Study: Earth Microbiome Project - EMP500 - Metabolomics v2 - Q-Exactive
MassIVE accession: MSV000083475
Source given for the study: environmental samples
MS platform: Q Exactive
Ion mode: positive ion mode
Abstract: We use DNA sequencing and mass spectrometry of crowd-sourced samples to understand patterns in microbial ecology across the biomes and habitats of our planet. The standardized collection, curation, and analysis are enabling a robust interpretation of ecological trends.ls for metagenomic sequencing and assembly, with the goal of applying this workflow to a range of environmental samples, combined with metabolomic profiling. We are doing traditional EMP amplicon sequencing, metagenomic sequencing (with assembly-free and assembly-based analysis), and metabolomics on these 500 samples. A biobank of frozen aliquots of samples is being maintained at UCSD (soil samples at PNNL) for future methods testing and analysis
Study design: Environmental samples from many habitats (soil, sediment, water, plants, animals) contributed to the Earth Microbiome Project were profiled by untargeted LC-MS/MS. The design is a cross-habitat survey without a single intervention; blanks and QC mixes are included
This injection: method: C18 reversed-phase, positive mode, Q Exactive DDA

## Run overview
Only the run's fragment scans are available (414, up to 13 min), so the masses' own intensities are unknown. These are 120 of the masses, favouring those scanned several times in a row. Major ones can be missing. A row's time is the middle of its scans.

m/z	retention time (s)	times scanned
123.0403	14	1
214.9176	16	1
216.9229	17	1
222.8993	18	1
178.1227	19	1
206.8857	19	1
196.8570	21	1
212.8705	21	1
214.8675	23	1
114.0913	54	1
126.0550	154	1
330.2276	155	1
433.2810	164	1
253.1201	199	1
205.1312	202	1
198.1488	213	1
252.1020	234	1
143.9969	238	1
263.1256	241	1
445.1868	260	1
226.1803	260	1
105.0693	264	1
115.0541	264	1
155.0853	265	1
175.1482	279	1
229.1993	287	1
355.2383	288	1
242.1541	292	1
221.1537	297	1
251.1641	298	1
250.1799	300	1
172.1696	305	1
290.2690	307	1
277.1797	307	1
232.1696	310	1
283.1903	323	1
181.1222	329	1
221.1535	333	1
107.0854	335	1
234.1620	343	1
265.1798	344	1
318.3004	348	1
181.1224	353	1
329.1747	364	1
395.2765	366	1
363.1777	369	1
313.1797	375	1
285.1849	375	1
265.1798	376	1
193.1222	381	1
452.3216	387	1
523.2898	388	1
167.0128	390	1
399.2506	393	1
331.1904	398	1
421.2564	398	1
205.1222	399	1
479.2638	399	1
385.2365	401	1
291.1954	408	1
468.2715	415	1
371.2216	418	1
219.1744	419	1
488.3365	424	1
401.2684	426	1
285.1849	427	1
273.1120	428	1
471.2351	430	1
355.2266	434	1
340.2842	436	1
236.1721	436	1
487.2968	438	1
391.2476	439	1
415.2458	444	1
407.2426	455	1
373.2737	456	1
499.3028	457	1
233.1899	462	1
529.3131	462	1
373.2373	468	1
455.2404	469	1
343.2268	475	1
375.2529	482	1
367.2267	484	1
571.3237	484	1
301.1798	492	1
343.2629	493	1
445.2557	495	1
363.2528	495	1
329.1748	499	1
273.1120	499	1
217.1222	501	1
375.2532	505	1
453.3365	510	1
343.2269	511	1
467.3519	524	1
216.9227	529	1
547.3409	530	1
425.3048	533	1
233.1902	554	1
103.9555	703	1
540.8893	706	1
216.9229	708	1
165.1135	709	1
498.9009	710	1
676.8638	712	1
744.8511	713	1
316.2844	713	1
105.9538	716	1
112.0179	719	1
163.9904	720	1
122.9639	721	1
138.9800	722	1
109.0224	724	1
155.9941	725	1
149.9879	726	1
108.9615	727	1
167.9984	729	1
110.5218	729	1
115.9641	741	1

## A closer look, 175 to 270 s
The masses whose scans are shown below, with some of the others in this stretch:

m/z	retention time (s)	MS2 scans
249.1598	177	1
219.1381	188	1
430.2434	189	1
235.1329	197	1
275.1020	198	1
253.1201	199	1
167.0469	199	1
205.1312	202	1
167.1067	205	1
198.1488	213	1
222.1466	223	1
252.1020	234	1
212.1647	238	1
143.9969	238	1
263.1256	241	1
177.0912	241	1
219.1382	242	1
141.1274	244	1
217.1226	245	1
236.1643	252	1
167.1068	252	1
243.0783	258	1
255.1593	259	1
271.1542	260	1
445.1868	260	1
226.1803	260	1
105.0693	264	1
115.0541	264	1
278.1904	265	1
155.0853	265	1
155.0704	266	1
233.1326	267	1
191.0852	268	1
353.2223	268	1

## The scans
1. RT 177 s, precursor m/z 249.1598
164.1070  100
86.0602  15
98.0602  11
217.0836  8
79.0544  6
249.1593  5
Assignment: Likely formula C14H20N2O2 ([M+H]+, ion C14H21N2O2+).

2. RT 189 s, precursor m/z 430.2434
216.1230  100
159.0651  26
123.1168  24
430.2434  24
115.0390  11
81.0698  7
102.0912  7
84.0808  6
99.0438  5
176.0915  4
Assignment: Fragment formulas: 216.1230 C10H18NO4+, 159.0651 C7H11O4+, 123.1168 C9H15+, 115.0390 C5H7O3+, 102.0912 C5H12NO+, 81.0698 C6H9+. Likely COC(=O)CCC(=O)OCCN1C(C)(C)CC(OC(=O)CCC(=O)OC)CC1(C)C (C21H35NO8, [M+H]+). Class: Carboxylic acids and derivatives.
Ranked candidates for C21H35NO8 [M+H]+:
COC(=O)CCC(=O)OCCN1C(C)(C)CC(OC(=O)CCC(=O)OC)CC1(C)C (78%)
something else (22%)

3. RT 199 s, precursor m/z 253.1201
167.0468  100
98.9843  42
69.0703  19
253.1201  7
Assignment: Ion formula probably C10H22O5P+. Class: Organic phosphoric acids and derivatives.
Ranked candidates for C10H21O5P [M+H]+:
CC(C)(CO)COP1(=O)OCC(C)(C)CO1 (in silico) (14%)
CCC(OP1(=O)OCC(C)(C)CO1)C(C)O (7%)
something else (79%)

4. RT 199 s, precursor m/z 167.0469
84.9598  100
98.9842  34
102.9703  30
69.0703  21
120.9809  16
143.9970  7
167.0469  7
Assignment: Mass differences fit C5H8 to 98.9842. Ion formula C10H8NaO+; adduct and structure open. Another ion of the same compound would help confirm this. Much of the strong signal is not assigned to this ion.

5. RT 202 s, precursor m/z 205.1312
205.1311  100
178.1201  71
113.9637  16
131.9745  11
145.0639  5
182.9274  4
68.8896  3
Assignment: Mass differences fit HCN to 178.1201. Ion formula probably C10H18N2NaO+.

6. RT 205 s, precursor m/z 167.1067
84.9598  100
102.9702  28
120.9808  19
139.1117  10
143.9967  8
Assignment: Ion formula probably C10H15O2+. Much of the strong signal is not assigned to this ion.

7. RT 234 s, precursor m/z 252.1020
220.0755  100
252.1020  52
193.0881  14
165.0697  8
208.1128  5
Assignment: Peaks explained: 220.0755 C15H10NO+, 208.1128 C15H14N+, 165.0697 C13H9+. Ion formula C16H14NO2+; adduct and structure open.

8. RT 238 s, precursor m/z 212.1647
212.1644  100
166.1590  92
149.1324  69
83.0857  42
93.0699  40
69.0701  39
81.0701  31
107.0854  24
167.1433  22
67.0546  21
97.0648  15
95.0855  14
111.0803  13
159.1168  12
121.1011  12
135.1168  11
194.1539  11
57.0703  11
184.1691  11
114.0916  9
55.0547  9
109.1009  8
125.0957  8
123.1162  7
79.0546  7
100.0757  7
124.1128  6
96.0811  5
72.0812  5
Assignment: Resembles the [M+H-H2O]+ spectrum of Dodecanedioic acid (O=C(O)CCCCCCCCCCC(=O)O, m/z 213.1485); the precursor differs by +HN -O. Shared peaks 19, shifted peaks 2. That gives C12H22NO2+. Treat the relationship as a lead only.

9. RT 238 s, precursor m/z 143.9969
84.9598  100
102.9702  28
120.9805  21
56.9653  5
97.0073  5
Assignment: Probably not a sample metabolite as such: calcium adduct ion, CaC4H5N2Na+.

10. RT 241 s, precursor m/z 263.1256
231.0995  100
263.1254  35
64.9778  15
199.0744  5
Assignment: Mass differences fit CH4O to 231.0995. Ion formula probably C13H20NaO4+.

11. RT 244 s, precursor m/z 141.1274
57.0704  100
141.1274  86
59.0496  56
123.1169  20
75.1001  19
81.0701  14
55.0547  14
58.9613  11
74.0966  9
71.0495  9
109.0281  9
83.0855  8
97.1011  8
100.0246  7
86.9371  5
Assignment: Fragment formulas: 123.1169 C9H15+, 81.0701 C6H9+, 71.0495 C4H7O+, 59.0496 C3H7O+, 57.0704 C4H9+, 55.0547 C4H7+. Ion formula C9H17O+; adduct and structure open.

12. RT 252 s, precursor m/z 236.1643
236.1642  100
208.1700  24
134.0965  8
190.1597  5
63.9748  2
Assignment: Mass differences fit CO to 208.1700, CH2O2 to 190.1597. Likely formula C14H21NO2 ([M+H]+, ion C14H22NO2+).
Ranked candidates for C14H21NO2 [M+H]+:
4,5-ditert-butylpyridine-2-carboxylic acid, CC(C)(C)c1cnc(C(=O)O)cc1C(C)(C)C (9%)
6-(2-ethylhexyl)pyridine-2-carboxylic acid, CCCCC(CC)Cc1cccc(C(=O)O)n1 (5%)
5-octylpyridine-2-carboxylic acid, CCCCCCCCc1ccc(C(=O)O)nc1 (5%)
something else (81%)

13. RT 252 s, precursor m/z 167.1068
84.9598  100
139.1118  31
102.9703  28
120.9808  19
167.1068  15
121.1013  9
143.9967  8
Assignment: Mass differences fit CO to 139.1118. Ion formula C10H15O2+; adduct and structure open. Much of the strong signal is not assigned to this ion.

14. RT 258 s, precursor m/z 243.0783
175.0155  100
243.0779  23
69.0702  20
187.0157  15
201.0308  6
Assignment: Mass differences fit C4H8 to 187.0157, C5H8 to 175.0155. Likely formula C11H15O4P ([M+H]+, ion C11H16O4P+). Class: Organic phosphoric acids and derivatives.
Ranked candidates for C11H15O4P [M+H]+:
CC1(C)COP(=O)(Oc2ccccc2)OC1 (49%)
CC1(C)CCOP(=O)(Oc2ccccc2)O1 (8%)
CC1CC(C)OP(=O)(Oc2ccccc2)O1 (3%)
something else (40%)

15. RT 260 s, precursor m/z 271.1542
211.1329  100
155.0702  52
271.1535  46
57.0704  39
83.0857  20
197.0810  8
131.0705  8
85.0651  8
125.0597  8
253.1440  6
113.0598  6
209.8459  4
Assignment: Likely formula C14H22O5 ([M+H]+, ion C14H23O5+).

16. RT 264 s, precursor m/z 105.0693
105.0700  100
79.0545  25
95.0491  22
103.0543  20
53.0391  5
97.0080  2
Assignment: Assigned product ions: 79.0545 C6H7+, 53.0391 C4H5+. Ion formula C8H9+; adduct and structure open.

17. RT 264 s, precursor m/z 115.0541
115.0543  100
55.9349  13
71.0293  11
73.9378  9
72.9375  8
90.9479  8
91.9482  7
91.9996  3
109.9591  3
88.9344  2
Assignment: Reads as inorganic or metal-containing ion. This scan alone may not settle the call.

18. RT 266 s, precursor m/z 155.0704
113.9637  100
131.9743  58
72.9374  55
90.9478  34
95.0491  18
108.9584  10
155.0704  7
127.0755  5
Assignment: Mass differences fit C2H4O2 to 95.0491. Fragments: 127.0755 C7H11O2+, 95.0491 C6H7O+. Ion formula C8H11O3+; adduct and structure open. Much of the strong signal is not assigned to this ion.

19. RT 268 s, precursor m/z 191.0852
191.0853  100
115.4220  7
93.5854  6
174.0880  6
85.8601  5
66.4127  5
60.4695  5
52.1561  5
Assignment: Ion formula C15H11+; adduct and structure open. May be an in-source fragment.

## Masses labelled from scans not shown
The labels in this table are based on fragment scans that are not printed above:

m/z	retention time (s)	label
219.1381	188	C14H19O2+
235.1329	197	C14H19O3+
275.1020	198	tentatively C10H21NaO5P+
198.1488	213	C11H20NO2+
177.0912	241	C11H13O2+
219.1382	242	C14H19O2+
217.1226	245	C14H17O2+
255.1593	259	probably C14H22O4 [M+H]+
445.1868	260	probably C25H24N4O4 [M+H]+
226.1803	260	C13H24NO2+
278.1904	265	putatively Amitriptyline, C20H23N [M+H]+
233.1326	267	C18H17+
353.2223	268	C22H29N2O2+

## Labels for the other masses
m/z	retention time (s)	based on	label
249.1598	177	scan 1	probably C14H20N2O2 [M+H]+
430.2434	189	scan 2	likely COC(=O)CCC(=O)OCCN1C(C)(C)CC(OC(=O)CCC(=O)OC)CC1(C)C, C21H35NO8 [M+H]+, usually a lab contaminant
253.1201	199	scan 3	tentatively C10H22O5P+
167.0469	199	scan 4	probably C10H8NaO+ (the spectrum may be mixed)
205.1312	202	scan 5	tentatively C10H18N2NaO+
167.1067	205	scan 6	tentatively C10H15O2+ (the spectrum may be mixed)
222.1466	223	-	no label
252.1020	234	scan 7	C16H14NO2+
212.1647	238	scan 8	C12H22NO2+
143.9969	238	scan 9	probably a calcium adduct ion
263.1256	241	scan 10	tentatively C13H20NaO4+
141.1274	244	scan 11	C9H17O+
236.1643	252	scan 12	probably C14H21NO2 [M+H]+
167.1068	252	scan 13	probably C10H15O2+ (the spectrum may be mixed)
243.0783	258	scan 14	probably C11H15O4P [M+H]+
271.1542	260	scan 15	probably C14H22O5 [M+H]+
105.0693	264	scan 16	probably C8H9+
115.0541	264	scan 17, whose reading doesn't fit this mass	no label
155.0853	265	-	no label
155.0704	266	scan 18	probably C8H11O3+ (the spectrum may be mixed)
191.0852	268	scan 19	probably C15H11+